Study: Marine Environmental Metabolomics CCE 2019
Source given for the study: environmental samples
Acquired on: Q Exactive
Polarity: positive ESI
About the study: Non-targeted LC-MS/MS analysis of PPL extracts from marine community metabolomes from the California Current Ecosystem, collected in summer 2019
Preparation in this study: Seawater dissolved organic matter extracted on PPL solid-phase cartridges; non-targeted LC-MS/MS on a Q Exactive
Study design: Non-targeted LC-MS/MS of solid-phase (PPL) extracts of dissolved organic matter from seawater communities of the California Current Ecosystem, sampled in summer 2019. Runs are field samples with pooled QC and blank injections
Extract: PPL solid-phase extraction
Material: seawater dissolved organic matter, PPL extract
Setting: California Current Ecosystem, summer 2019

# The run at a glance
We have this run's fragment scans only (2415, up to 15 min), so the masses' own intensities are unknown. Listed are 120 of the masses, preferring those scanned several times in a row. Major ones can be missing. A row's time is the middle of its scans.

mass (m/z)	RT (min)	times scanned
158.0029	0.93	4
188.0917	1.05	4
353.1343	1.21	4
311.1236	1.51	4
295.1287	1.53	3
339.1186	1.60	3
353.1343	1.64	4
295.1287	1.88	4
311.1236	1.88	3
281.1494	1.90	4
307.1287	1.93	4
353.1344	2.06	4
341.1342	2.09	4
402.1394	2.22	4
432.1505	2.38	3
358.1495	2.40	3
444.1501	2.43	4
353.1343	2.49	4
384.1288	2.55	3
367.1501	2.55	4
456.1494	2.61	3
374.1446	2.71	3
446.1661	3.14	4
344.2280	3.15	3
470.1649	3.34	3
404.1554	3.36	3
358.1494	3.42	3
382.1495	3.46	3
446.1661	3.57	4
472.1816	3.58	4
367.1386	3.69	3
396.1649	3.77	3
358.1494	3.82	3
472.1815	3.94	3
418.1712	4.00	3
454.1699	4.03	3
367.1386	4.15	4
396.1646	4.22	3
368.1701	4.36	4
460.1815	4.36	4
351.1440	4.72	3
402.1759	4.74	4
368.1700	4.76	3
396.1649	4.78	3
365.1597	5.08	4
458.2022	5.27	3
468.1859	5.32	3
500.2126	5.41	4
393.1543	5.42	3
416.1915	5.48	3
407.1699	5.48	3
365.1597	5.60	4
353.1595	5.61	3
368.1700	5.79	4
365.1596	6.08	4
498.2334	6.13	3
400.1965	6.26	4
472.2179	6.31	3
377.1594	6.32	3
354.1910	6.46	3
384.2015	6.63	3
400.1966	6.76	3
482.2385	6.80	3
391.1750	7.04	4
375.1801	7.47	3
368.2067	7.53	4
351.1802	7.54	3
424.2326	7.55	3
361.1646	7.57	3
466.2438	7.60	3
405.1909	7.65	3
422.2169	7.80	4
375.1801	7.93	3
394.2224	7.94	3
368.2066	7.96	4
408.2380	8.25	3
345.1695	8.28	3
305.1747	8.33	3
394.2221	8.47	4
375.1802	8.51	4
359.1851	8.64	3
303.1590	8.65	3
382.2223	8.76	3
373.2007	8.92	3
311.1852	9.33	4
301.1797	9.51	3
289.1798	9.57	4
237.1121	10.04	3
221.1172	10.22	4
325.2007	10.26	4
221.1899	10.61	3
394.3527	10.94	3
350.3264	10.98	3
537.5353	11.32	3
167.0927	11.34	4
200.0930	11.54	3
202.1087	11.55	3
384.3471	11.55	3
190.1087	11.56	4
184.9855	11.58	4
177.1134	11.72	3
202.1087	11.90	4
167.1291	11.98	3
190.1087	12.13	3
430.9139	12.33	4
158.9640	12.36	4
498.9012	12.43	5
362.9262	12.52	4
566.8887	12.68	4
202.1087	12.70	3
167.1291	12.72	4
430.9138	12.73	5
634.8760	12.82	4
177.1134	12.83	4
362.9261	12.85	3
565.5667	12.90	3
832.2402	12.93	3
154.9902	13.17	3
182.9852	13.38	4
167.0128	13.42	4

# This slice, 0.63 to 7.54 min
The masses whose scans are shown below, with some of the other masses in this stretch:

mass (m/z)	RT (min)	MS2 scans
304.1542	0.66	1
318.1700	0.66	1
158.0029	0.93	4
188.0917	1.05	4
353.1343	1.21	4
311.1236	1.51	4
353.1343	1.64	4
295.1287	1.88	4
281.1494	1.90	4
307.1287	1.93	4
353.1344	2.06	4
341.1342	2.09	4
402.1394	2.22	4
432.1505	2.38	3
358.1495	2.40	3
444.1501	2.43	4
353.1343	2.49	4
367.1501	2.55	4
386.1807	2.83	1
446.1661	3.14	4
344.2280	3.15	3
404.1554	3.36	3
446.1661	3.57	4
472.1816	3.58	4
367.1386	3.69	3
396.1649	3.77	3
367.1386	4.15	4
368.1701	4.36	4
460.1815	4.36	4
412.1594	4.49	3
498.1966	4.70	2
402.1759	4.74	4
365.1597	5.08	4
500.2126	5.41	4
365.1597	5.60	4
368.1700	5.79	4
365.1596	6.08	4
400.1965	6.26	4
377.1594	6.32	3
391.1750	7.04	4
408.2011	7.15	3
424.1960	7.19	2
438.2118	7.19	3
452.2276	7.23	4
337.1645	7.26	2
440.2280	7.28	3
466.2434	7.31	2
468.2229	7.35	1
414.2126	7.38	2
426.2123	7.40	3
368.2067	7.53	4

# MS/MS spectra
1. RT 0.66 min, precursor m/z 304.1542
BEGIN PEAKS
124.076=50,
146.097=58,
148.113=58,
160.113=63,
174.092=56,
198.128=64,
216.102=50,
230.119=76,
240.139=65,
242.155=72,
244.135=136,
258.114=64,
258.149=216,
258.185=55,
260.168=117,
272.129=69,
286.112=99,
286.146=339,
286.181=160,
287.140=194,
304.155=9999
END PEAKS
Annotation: Ion formula C17H22NO4+; adduct and structure open. (p = 0.98)

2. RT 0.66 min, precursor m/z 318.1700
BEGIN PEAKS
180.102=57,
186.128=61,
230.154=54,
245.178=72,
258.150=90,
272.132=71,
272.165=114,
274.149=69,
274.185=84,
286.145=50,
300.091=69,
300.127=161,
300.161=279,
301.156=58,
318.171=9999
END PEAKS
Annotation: Ion formula C18H24NO4+; adduct and structure open. (p = 0.97)

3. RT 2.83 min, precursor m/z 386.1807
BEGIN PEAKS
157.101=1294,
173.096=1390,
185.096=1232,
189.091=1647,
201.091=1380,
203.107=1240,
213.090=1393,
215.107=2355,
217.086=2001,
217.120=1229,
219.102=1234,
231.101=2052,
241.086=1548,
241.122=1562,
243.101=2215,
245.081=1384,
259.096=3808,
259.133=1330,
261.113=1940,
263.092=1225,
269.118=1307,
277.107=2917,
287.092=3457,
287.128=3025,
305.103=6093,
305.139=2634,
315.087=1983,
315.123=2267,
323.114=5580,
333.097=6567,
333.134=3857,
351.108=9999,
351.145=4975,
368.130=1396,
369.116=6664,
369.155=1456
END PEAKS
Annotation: Neutral losses: NH3 to 369.155, H2O + NH3 to 351.145. C18H28NO8+; most likely C18H24O8 as [M+NH4]+. No structure assigned. (p = 0.98)

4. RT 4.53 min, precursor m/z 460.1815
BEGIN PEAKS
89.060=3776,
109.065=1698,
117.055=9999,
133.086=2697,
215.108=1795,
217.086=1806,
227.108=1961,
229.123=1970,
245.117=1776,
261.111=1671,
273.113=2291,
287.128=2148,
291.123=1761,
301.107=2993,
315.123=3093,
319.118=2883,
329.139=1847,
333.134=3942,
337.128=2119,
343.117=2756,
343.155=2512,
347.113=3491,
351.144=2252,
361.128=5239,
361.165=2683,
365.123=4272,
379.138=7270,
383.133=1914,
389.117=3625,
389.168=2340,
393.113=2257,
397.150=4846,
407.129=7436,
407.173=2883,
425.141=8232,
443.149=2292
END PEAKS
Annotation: Ion formula probably C20H30NO11+. (p = 0.81)

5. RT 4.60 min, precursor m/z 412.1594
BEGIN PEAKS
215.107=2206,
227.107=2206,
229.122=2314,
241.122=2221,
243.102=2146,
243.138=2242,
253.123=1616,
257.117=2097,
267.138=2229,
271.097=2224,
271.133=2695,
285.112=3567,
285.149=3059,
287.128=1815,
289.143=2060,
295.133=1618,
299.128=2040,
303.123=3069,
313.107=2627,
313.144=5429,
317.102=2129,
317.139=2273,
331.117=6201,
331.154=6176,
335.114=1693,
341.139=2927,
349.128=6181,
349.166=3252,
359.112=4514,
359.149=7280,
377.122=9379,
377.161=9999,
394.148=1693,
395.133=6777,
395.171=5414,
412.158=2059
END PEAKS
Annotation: Neutral losses: NH3 to 395.133. C19H26NO9+; most likely C19H22O9 as [M+NH4]+. No structure assigned.

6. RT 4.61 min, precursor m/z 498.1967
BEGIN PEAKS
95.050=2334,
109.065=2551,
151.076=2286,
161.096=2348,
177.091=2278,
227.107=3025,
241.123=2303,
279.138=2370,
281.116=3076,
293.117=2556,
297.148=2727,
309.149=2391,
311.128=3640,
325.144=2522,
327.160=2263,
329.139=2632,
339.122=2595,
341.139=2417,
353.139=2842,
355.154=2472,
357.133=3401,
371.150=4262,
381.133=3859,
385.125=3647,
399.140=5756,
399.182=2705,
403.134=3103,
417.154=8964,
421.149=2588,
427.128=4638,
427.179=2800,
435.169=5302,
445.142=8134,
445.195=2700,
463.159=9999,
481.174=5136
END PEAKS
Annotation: Ion formula C23H32NO11+; adduct and structure open.

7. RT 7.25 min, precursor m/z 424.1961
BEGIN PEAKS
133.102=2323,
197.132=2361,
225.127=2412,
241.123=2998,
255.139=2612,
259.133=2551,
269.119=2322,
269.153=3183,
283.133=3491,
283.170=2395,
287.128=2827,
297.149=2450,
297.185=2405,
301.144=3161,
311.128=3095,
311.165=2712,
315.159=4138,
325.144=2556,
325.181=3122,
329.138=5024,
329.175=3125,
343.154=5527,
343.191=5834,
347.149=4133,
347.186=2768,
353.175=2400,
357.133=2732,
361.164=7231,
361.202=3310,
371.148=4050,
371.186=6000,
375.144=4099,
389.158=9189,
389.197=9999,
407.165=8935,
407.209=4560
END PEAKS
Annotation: C21H30NO8+; most likely C21H26O8 as [M+NH4]+. No structure assigned. (p = 0.92)

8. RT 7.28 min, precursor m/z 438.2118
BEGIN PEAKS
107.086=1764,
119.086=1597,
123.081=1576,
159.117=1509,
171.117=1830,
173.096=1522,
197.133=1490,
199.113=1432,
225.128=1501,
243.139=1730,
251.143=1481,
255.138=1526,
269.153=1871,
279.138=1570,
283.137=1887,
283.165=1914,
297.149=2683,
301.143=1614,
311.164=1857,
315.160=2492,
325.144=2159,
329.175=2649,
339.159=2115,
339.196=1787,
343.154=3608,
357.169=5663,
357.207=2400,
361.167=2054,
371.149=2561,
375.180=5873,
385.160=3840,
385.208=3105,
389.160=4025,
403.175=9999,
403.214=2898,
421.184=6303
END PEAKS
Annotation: C22H32NO8+; most likely C22H28O8 as [M+NH4]+. No structure assigned. (p = 0.97)

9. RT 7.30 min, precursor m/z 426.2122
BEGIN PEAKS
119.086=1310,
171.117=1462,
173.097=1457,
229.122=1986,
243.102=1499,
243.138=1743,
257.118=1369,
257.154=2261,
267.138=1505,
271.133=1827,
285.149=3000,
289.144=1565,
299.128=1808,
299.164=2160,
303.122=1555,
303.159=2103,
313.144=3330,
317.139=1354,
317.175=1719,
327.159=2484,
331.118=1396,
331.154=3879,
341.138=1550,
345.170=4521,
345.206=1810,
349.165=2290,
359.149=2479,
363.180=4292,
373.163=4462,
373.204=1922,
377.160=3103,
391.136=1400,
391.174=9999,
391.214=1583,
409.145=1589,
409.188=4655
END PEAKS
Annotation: Neutral losses: NH3 to 409.188. C21H32NO8+; most likely C21H28O8 as [M+NH4]+. No structure assigned. (p = 0.94)

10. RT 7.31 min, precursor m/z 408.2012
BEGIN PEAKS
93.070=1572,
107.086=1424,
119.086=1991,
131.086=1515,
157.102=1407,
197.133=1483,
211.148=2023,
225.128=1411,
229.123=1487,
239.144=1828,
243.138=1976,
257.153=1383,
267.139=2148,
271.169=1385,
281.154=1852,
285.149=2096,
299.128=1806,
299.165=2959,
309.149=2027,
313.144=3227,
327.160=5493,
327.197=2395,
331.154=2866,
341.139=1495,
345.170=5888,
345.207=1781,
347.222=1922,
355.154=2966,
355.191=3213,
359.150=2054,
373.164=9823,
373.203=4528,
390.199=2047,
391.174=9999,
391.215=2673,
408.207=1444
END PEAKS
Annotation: Neutral losses: H2O + NH3 to 373.164. C21H30NO7+; most likely C21H26O7 as [M+NH4]+. No structure assigned. (p = 0.94)

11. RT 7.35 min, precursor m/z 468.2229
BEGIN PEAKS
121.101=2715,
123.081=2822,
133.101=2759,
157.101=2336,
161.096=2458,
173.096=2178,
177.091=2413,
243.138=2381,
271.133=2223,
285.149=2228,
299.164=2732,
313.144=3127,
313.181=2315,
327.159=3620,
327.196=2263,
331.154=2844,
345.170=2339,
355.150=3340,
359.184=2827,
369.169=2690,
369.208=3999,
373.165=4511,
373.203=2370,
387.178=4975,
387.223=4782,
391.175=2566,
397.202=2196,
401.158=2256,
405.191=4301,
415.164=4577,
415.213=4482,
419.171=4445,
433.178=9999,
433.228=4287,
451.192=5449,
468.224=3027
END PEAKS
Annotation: C23H34NO9+; most likely C23H30O9 as [M+NH4]+. No structure assigned. A better scan would help confirm this. (p = 0.93)

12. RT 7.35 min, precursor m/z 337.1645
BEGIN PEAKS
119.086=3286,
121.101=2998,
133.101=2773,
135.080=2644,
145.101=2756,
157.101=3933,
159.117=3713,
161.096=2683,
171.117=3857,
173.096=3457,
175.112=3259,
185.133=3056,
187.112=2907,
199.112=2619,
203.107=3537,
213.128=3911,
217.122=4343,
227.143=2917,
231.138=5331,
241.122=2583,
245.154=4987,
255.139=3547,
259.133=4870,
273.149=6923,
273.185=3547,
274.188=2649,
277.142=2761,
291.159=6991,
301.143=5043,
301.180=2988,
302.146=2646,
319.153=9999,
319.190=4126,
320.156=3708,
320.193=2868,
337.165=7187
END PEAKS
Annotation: Neutral losses: 2 H2O to 301.143, CH2O2 to 291.159, CH2O2 + H2O to 273.149, C6H12O6 to 157.101. C18H25O6+; most likely C18H24O6 as [M+H]+. No structure assigned. (p = 0.97)

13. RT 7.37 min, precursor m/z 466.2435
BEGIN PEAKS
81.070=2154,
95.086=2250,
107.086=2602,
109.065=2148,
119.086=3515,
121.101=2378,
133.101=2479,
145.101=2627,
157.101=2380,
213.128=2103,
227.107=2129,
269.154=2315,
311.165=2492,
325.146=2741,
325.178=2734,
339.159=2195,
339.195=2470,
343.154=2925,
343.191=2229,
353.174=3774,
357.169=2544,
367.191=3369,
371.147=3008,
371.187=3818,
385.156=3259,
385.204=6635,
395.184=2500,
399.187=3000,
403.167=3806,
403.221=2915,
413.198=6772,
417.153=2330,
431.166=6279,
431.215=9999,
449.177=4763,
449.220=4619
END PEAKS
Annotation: Neutral losses: NH3 to 449.220. Ion formula C24H36NO8+; adduct and structure open. (p = 0.99)

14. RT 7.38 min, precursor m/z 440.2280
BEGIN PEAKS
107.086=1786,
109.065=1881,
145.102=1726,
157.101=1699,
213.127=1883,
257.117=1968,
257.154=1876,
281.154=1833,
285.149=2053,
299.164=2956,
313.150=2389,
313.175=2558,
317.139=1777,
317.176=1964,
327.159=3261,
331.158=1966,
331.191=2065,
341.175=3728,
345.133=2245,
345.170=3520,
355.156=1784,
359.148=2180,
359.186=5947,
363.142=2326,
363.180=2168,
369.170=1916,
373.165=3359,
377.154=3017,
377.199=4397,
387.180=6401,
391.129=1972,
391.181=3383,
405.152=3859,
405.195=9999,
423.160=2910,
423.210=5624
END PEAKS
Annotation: Ion formula C22H34NO8+; adduct and structure open. (p = 1.00)

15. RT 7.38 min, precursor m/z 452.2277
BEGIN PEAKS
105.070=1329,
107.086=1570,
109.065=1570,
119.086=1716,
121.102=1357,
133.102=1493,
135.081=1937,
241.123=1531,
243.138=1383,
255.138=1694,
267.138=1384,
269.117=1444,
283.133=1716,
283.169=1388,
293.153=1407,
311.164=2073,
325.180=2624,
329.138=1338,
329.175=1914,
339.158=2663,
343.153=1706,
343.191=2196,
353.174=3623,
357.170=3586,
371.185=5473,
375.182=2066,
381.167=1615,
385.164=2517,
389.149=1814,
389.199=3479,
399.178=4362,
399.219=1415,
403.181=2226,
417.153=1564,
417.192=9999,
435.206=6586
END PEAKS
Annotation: Neutral losses: H2O + NH3 to 417.192. C23H34NO8+; most likely C23H30O8 as [M+NH4]+. No structure assigned.

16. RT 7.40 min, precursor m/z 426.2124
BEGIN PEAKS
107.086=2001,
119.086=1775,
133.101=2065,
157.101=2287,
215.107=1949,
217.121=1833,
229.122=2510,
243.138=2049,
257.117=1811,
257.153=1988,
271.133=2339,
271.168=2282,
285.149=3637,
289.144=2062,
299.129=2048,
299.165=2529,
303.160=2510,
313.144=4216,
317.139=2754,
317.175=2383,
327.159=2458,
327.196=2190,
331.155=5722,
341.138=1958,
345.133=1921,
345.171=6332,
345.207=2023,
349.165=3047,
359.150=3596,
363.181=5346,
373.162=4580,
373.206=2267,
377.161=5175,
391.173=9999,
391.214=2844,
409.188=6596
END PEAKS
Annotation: Neutral losses: NH3 to 409.188. C21H32NO8+; most likely C21H28O8 as [M+NH4]+. No structure assigned. (p = 0.98)

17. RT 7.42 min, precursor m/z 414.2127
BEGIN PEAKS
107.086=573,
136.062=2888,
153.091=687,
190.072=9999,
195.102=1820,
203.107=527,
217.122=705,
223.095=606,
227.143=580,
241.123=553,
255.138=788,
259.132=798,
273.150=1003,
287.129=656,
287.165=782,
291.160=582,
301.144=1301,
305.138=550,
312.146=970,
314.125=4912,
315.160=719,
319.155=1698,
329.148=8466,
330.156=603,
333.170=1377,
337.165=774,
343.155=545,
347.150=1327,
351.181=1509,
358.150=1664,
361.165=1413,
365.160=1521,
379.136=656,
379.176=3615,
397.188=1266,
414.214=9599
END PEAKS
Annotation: Neutral losses: NH3 to 397.188, C4H8 to 358.150. Ion formula probably C20H32NO8+. A better scan would help confirm this. (p = 0.85)

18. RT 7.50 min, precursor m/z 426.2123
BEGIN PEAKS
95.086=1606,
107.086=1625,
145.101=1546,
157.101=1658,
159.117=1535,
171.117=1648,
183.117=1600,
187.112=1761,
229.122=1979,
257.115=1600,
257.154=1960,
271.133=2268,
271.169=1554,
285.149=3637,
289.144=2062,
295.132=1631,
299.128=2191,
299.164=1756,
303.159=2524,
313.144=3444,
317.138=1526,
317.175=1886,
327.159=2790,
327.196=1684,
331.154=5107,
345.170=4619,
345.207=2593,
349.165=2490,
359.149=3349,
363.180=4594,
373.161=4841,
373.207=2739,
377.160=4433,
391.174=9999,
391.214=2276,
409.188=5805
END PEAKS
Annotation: Neutral losses: NH3 to 409.188. C21H32NO8+; most likely C21H28O8 as [M+NH4]+. No structure assigned. (p = 0.98)

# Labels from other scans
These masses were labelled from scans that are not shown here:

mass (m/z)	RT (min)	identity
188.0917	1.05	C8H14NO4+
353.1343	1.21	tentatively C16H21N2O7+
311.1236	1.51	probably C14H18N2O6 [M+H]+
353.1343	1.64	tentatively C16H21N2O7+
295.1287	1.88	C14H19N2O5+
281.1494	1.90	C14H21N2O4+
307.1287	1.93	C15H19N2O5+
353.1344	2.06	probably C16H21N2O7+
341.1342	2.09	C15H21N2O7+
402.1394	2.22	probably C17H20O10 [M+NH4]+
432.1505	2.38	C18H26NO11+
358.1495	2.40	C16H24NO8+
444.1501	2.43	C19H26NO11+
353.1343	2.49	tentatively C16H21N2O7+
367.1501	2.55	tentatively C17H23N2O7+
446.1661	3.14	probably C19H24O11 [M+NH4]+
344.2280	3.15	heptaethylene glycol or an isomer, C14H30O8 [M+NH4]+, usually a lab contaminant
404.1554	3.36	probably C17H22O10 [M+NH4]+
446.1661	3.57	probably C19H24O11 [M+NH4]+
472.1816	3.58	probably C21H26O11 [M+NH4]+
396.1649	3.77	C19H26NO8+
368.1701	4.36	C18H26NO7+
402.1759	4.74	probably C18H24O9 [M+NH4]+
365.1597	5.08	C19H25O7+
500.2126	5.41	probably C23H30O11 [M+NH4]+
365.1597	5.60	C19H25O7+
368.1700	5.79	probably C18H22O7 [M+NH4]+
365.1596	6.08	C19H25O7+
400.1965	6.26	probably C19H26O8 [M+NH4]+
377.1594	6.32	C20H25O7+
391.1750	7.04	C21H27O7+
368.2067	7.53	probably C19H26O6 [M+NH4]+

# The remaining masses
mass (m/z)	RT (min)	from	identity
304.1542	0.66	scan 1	C17H22NO4+
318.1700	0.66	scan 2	C18H24NO4+
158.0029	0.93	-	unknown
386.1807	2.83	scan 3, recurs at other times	probably C18H24O8 [M+NH4]+ (perhaps background, or a peak's tail)
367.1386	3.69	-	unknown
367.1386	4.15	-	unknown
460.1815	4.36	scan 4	tentatively C20H30NO11+
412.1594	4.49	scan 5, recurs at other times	probably C19H22O9 [M+NH4]+ (perhaps background, or a peak's tail)
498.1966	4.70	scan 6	probably C23H32NO11+
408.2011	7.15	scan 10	probably C21H26O7 [M+NH4]+
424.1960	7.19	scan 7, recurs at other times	probably C21H26O8 [M+NH4]+ (perhaps background, or a peak's tail)
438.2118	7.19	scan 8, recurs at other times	probably C22H28O8 [M+NH4]+ (perhaps background, or a peak's tail)
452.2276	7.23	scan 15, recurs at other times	probably C23H30O8 [M+NH4]+ (perhaps background, or a peak's tail)
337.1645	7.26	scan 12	probably C18H24O6 [M+H]+
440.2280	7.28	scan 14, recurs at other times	C22H34NO8+ (perhaps background, or a peak's tail)
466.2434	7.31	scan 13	C24H36NO8+
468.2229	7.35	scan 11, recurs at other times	probably C23H30O9 [M+NH4]+ (perhaps background, or a peak's tail)
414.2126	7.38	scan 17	tentatively C20H32NO8+
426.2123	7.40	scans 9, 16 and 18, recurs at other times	probably C21H28O8 [M+NH4]+ (perhaps background, or a peak's tail)